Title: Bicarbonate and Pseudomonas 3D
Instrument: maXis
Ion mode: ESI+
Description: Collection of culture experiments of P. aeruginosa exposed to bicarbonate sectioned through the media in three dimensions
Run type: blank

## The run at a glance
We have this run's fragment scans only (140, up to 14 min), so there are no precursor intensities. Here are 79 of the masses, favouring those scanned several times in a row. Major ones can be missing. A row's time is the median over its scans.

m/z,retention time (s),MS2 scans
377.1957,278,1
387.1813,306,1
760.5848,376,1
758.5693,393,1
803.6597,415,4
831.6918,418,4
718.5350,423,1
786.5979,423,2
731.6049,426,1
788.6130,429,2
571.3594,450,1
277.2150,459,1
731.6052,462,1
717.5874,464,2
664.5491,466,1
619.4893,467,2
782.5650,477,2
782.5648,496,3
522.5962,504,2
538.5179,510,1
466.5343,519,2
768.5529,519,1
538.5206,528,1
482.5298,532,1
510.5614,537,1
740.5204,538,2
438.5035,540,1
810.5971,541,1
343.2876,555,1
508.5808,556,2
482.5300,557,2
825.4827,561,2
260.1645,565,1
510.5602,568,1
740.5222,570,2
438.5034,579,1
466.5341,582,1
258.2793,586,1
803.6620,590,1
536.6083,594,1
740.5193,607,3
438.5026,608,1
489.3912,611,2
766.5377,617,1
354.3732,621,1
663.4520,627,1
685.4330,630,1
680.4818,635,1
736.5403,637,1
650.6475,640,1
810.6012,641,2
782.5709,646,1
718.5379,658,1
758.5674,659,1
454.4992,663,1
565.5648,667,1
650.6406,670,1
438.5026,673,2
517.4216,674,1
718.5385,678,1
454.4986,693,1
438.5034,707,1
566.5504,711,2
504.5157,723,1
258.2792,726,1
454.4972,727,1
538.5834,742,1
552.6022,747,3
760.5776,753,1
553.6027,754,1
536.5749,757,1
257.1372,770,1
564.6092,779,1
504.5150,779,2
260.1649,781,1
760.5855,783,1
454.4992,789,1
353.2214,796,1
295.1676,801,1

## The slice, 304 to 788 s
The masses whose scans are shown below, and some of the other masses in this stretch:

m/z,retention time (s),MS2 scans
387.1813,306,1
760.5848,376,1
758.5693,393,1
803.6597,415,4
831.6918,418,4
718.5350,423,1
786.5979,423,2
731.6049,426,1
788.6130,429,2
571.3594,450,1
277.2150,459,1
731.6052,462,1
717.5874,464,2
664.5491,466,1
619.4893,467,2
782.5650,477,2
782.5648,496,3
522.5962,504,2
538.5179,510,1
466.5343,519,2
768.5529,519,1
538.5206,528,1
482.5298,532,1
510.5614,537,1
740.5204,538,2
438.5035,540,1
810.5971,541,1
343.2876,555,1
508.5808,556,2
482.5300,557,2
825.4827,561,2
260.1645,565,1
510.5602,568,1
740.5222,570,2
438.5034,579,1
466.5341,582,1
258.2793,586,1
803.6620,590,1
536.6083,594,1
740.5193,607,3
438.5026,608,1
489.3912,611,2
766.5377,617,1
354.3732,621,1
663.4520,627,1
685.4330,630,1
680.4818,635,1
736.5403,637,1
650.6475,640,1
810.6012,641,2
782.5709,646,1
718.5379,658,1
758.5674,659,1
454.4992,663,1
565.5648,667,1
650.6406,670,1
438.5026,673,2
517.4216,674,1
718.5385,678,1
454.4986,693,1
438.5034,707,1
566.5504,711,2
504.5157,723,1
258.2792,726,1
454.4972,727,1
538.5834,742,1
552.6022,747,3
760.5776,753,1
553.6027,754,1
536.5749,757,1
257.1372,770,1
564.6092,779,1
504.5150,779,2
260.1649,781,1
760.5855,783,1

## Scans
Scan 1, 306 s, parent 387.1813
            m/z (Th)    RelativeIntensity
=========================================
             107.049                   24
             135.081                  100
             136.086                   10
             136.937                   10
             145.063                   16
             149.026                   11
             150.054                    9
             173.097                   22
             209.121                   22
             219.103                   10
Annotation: Tentative composition C22H27O6+. (p = 0.54).
Fragment ions: 107.049 C7H7O+ | 135.081 C9H11O+ | 173.097 C12H13O+ | 219.103 C13H15O3+ loss of C9H12O3
Structure candidates for C22H26O6 [M+H]+, most likely first: CC(C)(c1ccc(OCC(O)COC=O)cc1)c1ccc(OCC2CO2)cc1 (38%) | other (62%)

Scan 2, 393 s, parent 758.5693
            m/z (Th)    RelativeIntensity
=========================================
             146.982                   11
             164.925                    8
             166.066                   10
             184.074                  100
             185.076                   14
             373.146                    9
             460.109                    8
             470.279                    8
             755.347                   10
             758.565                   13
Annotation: Likely formula C42H80NO8P ([M+H]+, ion C42H81NO8P+). (p = 0.81). Likely class: Glycerophospholipids.
Fragment ions: 166.066 C12H8N+ | 758.565 precursor

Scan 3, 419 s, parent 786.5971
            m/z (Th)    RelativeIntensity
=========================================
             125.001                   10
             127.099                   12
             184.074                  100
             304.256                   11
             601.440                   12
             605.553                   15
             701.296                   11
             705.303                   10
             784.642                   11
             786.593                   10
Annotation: Level 3: PC 36:2 | C44H84NO8P | [M+H]+.
Fragment ions: 125.001 C2H6O4P+ | 786.593 precursor

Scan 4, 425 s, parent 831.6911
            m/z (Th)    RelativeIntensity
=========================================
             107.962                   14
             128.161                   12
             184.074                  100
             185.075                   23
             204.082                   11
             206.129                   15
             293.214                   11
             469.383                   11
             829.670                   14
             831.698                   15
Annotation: Tentative composition C47H96N2O7P+.
Fragment ions: 204.082 C15H10N+ | 469.383 C28H54O3P+ | 831.698 precursor

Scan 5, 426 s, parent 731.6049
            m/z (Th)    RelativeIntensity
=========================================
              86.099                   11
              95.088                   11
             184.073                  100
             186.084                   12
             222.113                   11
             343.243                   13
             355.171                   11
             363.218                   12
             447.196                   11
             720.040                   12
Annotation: Fragments are those of a sphingomyelin. Mass fits SM 36:1;O2, C41H83N2O6P, as [M+H]+.
Fragment ions: 222.113 C12H16NO3+ | 343.243 C26H31+

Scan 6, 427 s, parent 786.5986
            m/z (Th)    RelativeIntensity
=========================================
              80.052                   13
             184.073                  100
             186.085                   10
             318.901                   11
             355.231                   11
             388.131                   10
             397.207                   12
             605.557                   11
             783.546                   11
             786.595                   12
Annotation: Lipid: PC 36:2 (C44H84NO8P, [M+H]+).

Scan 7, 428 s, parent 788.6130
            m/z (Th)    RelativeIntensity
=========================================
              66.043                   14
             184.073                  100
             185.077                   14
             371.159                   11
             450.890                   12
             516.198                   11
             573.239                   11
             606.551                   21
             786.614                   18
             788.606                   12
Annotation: PC 36:1, C44H86NO8P, [M+H]+; phosphatidylcholine by its class-specific fragments.
Fragment ions: 371.159 C18H28O6P+

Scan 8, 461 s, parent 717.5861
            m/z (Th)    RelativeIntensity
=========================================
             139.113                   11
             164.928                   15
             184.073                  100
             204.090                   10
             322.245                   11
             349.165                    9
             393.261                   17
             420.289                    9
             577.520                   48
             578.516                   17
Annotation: Tentatively the lipid SM 35:1;O2 (C40H81N2O6P, [M+H]+). A better scan would help confirm this. (p = 0.66).
Fragment ions: 420.289 C21H43NO5P+

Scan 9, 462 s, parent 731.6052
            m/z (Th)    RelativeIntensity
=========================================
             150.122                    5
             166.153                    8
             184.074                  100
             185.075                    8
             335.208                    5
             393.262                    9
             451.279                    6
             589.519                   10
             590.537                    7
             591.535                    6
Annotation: [M+H]+ of SM 36:1;O2, C41H83N2O6P (rule-based lipid annotation).
Fragment ions: 335.208 C15H32N2O4P+

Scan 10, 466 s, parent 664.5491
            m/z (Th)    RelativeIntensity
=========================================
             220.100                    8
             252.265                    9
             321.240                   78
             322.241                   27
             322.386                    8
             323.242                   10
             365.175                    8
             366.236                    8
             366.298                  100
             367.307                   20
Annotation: Tentative composition C40H74NO6+. (p = 0.54).
Fragment ions: 321.240 C20H33O3+ | 366.298 C22H40NO3+

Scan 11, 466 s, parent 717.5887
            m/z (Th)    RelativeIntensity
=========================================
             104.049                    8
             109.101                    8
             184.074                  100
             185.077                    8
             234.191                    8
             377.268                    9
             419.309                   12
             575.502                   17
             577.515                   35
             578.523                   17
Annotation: SM 35:1;O2, C40H81N2O6P, [M+H]+; sphingomyelin by its class-specific fragments. Sum composition; the individual chains are not resolved.
Fragment ions: 104.049 C7H6N+ | 109.101 C8H13+ | 578.523 C33H73NO4P+ loss of C7H9NO2

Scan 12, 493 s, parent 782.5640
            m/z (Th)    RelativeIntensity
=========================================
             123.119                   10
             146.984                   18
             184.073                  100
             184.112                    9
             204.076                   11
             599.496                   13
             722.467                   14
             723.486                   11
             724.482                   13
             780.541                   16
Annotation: Likely the lipid PC 36:4 (C44H80NO8P, [M+H]+). A better scan would help confirm this. (p = 0.81).
Fragment ions: 146.984 C4H4O4P+ | 184.112 C13H14N+

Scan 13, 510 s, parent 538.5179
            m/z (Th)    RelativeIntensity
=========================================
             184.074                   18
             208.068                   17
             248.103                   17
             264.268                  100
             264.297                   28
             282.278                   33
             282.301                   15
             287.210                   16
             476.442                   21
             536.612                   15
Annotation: ceramide; Cer 18:1;O2/16:0; C34H67NO3; [M+H]+.
Fragment ions: 264.268 C18H34N+ | 282.278 C18H36NO+ | 476.442 C31H58NO2+

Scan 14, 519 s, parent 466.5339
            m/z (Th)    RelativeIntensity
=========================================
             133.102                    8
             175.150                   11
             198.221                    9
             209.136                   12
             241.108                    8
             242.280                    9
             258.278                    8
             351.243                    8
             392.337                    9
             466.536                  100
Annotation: Tentative composition C32H68N+. A better scan would help confirm this.

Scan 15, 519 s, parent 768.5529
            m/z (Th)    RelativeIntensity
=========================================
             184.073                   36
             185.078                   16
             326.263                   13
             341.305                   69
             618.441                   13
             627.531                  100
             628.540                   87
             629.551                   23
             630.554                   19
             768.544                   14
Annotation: The ion is C43H79NO8P+. (p = 0.97). Likely class: Glycerophospholipids.
Fragment ions: 341.305 C21H41O3+ | 618.441 C37H63O5P+• | 627.531 C41H71O4+ loss of C2H8NO4P | 628.540 C37H75NO4P+ loss of C6H4O4 | 629.551 C41H73O4+ loss of C2H6NO4P | 768.544 precursor

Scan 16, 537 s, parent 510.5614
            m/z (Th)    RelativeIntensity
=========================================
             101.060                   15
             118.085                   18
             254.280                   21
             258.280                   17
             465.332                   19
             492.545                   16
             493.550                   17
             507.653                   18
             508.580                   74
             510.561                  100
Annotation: Tentative composition C34H72NO+. A better scan would help confirm this. Some main peaks are unassigned, so the spectrum may be mixed.

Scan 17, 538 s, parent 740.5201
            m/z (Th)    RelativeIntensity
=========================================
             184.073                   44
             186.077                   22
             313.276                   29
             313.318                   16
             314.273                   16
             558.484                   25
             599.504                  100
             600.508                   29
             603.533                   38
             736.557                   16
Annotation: The ion is C41H75NO8P+. (p = 0.96). Likely class: Glycerophospholipids.
Fragment ions: 186.077 C8H12NO4+ | 599.504 C39H67O4+ loss of C2H8NO4P | 603.533 C39H71O4+ loss of C2H4NO4P

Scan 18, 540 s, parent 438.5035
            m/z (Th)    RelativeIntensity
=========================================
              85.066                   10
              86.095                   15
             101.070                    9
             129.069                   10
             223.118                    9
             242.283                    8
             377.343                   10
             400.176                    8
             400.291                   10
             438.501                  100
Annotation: Tentative composition C30H64N+.

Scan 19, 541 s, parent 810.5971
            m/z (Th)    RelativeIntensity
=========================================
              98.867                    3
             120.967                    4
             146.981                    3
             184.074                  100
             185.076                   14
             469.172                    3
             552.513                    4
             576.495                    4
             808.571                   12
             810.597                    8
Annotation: Likely the lipid PC 38:4 (C46H84NO8P, [M+H]+). (p = 0.77).
Fragment ions: 552.513 C38H66NO+ | 810.597 precursor

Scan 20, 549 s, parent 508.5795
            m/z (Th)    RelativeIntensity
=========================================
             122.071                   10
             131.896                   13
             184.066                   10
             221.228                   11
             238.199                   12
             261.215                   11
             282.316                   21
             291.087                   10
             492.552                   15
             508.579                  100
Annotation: Tentative composition C35H74N+. A better scan would help confirm this.

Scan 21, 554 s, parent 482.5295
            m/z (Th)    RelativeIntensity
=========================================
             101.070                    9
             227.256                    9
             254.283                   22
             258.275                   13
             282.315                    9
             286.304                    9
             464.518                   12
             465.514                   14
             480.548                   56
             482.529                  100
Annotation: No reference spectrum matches. No formula scored well. Mass differences fit H2O to 464.518. By mass alone: 101.070 C4H9N2O+.

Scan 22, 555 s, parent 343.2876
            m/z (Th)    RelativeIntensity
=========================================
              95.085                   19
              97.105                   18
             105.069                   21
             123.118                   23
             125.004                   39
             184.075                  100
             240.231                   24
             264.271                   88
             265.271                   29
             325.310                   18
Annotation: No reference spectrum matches. No formula scored well.

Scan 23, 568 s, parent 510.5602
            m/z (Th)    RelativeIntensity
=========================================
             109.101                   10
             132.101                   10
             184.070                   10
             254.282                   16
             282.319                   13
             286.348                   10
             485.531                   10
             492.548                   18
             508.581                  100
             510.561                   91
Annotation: Tentative composition C34H72NO+. A better scan would help confirm this.

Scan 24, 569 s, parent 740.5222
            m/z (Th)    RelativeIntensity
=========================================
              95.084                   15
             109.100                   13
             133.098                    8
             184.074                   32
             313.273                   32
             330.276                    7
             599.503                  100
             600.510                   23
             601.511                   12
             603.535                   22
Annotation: The ion is C41H75NO8P+. (p = 0.99). Likely class: Glycerophospholipids.
Fragment ions: 313.273 C19H37O3+ | 599.503 C39H67O4+ loss of C2H8NO4P | 600.510 C35H71NO4P+ loss of C6H4O4 | 603.535 C39H71O4+ loss of C2H4NO4P

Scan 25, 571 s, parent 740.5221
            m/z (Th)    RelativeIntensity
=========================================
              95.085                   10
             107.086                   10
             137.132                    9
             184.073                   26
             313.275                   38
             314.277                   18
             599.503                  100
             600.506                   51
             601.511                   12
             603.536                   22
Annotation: The ion is C41H75NO8P+. (p = 1.00). Likely class: Glycerophospholipids.
Fragment ions: 95.085 C7H11+ | 107.086 C8H11+ | 137.132 C10H17+ | 313.275 C19H37O3+ | 599.503 C39H67O4+ loss of C2H8NO4P | 600.506 C35H71NO4P+ loss of C6H4O4 | 603.536 C39H71O4+ loss of C2H4NO4P

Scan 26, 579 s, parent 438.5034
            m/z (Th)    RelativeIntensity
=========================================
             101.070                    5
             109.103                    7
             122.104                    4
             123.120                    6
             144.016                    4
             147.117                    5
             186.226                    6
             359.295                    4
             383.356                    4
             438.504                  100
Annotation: Tentative composition C30H64N+.

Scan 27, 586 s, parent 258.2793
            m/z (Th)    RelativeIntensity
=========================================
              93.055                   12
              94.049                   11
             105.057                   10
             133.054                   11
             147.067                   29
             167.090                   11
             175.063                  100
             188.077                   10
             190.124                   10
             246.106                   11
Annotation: Tentative composition C16H36NO+. Some main peaks are unassigned, so the spectrum may be mixed.

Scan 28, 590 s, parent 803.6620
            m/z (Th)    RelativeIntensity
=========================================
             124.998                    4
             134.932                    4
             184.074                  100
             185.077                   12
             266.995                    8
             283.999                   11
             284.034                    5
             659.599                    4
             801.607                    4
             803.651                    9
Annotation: Likely the lipid SM 40:1;O3 (C45H91N2O7P, [M+H]+). (p = 0.74)

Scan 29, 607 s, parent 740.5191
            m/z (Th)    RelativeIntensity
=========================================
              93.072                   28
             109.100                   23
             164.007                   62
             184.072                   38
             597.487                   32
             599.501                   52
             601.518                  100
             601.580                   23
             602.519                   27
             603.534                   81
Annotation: Tentative composition C41H75NO8P+. (p = 0.57). Likely class: Glycerophospholipids.
Fragment ions: 109.100 C8H13+ | 599.501 C39H67O4+ loss of C2H8NO4P | 601.518 C39H69O4+ loss of C2H6NO4P | 601.580 C40H75NO2+• | 603.534 C39H71O4+ loss of C2H4NO4P

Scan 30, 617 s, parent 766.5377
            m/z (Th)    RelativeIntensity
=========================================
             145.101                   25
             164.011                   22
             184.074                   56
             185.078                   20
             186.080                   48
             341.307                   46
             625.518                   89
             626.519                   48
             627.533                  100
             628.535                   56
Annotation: Tentative composition C43H77NO8P+. (p = 0.81). Likely class: Glycerophospholipids.
Fragment ions: 145.101 C11H13+ | 164.011 C4H7NO4P+ | 625.518 C41H69O4+ loss of C2H8NO4P | 627.533 C41H71O4+ loss of C2H6NO4P

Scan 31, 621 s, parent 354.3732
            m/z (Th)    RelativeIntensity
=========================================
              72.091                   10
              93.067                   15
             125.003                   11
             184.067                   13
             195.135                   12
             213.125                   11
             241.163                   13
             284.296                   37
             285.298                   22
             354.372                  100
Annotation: Tentative composition C23H48NO+.

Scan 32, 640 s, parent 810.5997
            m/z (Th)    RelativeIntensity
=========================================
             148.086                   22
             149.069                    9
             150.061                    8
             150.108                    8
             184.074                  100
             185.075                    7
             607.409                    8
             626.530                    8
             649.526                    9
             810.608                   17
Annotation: PC 38:4, C46H84NO8P, [M+H]+; phosphatidylcholine by its class-specific fragments.
Fragment ions: 607.409 C35H60O6P+ | 810.608 precursor

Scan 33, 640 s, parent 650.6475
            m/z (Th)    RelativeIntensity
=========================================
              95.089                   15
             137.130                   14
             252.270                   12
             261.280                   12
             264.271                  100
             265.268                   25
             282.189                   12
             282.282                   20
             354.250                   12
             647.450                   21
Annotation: ceramide; Cer 18:1;O2/24:0; C42H83NO3; [M+H]+.
Fragment ions: 252.270 C17H34N+

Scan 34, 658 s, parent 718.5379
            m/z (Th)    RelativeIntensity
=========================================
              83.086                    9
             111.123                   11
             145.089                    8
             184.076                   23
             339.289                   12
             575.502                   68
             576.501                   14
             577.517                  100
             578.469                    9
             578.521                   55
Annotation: The ion is C39H77NO8P+. (p = 0.99). Likely class: Glycerophospholipids.
Fragment ions: 83.086 C6H11+ | 339.289 C21H39O3+ | 575.502 C37H67O4+ | 577.517 C37H69O4+ loss of C2H8NO4P

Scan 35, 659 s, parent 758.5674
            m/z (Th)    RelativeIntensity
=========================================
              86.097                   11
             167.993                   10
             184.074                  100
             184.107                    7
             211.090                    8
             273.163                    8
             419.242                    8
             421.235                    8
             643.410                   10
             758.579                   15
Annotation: Fragments are those of a phosphatidylcholine. Mass fits PC 34:2, C42H80NO8P, as [M+H]+. Sum composition; the individual chains are not resolved.
Fragment ions: 86.097 C5H12N+ | 421.235 C20H38O7P+

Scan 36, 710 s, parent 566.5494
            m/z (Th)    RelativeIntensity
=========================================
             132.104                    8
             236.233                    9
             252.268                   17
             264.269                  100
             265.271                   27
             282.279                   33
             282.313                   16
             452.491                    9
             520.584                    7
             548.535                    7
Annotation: [M+H]+ of Cer 18:1;O2/18:0, C36H71NO3 (rule-based lipid annotation). Double-bond positions are not determined.
Fragment ions: 252.268 C17H34N+ | 264.269 C18H34N+ | 282.279 C18H36NO+ | 548.535 C36H70NO2+ loss of H2O

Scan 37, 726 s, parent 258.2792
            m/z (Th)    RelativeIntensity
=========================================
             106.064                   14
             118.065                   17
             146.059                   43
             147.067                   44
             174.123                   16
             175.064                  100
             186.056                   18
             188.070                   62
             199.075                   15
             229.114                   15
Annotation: Tentative composition C16H36NO+. Some main peaks are unassigned, so the spectrum may be mixed.

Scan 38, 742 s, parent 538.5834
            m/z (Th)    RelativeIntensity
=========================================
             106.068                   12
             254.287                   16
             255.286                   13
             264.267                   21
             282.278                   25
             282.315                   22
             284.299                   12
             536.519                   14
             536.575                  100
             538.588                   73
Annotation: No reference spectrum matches. No formula scored well.

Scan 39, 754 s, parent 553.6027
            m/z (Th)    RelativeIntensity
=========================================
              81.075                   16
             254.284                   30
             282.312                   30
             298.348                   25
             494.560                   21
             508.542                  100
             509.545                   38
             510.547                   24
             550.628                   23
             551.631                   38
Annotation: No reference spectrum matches. No formula scored well. Mass differences fit C2H7N to 508.542.

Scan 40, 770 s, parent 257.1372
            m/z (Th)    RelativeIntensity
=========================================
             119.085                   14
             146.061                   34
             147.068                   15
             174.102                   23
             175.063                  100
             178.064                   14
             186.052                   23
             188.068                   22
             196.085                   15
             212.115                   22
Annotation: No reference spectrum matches. No formula scored well. Mass differences fit CH3NO to 212.115. By mass alone: 119.085 C9H11+.

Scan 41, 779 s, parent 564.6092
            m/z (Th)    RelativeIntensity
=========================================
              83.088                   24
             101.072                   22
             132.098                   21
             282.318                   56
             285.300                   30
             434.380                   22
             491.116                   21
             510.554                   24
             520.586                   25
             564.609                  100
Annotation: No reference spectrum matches. No formula scored well. By mass alone: 101.072 C4H9N2O+.

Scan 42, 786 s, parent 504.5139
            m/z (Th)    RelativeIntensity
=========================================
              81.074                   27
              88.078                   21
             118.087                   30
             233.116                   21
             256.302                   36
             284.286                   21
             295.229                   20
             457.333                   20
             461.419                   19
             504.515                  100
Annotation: Tentative composition C32H67NNaO+. Another ion of the same compound would help confirm this.

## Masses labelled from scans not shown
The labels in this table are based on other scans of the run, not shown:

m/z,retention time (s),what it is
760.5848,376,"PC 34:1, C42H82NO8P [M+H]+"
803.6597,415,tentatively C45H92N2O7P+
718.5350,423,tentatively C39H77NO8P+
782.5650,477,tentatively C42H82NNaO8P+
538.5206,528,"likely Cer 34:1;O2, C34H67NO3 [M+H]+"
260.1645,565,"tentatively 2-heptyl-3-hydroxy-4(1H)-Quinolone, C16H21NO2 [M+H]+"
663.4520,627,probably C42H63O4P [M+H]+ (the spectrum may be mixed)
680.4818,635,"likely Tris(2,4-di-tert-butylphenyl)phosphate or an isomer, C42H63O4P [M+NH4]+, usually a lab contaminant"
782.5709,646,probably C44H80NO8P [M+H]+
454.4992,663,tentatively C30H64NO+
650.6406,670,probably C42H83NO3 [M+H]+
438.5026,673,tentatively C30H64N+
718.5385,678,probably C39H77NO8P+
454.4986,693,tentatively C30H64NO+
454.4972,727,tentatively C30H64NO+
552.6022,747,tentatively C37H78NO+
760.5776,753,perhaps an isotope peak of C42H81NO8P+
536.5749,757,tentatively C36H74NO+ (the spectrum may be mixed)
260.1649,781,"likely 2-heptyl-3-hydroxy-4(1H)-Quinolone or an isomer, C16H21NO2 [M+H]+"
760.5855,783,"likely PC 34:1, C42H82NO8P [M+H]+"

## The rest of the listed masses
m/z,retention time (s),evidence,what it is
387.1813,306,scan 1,tentatively C22H27O6+
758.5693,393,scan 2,probably C42H80NO8P [M+H]+
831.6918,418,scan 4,tentatively C47H96N2O7P+
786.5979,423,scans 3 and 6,"PC 36:2, C44H84NO8P [M+H]+"
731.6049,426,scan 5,"SM 36:1;O2, C41H83N2O6P [M+H]+"
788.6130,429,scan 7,"PC 36:1, C44H86NO8P [M+H]+"
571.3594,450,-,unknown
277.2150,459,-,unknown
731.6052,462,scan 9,"SM 36:1;O2, C41H83N2O6P [M+H]+"
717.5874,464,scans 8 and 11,"SM 35:1;O2, C40H81N2O6P [M+H]+"
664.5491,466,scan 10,tentatively C40H74NO6+
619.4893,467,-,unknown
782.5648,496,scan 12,"likely PC 36:4, C44H80NO8P [M+H]+"
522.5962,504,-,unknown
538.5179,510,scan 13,"Cer 18:1;O2/16:0, C34H67NO3 [M+H]+"
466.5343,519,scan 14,tentatively C32H68N+
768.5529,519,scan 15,C43H79NO8P+
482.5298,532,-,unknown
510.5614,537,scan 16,tentatively C34H72NO+ (the spectrum may be mixed)
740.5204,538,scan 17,C41H75NO8P+
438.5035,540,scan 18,tentatively C30H64N+
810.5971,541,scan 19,"likely PC 38:4, C46H84NO8P [M+H]+"
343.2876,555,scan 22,unknown
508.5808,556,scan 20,tentatively C35H74N+
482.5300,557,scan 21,unknown
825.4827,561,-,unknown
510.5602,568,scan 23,tentatively C34H72NO+
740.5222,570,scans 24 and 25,C41H75NO8P+
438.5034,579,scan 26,tentatively C30H64N+
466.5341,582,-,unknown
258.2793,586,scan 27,tentatively C16H36NO+ (the spectrum may be mixed)
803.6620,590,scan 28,"likely SM 40:1;O3, C45H91N2O7P [M+H]+"
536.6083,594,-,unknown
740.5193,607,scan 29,tentatively C41H75NO8P+
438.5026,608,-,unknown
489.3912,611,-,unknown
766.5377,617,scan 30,tentatively C43H77NO8P+
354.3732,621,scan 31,tentatively C23H48NO+
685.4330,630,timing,"probably [M+Na]+ of the molecule that gives 680.4818 (likely Tris(2,4-di-tert-butylphenyl)phosphate or an isomer), usually a lab contaminant"
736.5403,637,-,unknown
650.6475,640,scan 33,"Cer 18:1;O2/24:0, C42H83NO3 [M+H]+"
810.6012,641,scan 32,"PC 38:4, C46H84NO8P [M+H]+"
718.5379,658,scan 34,C39H77NO8P+
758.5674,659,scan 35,"PC 34:2, C42H80NO8P [M+H]+"
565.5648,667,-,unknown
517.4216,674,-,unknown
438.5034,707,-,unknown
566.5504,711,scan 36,"Cer 18:1;O2/18:0, C36H71NO3 [M+H]+"
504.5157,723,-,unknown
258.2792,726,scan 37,tentatively C16H36NO+ (the spectrum may be mixed)
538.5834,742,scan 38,unknown
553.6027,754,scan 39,unknown
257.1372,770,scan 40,unknown
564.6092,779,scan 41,unknown
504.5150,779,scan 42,tentatively C32H67NNaO+

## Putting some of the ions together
- At 635 s, 2 masses probably come from one molecule, likely Tris(2,4-di-tert-butylphenyl)phosphate or an isomer (C42H63O4P), usually a lab contaminant: 680.4818 [M+NH4]+ and 685.4330 [M+Na]+.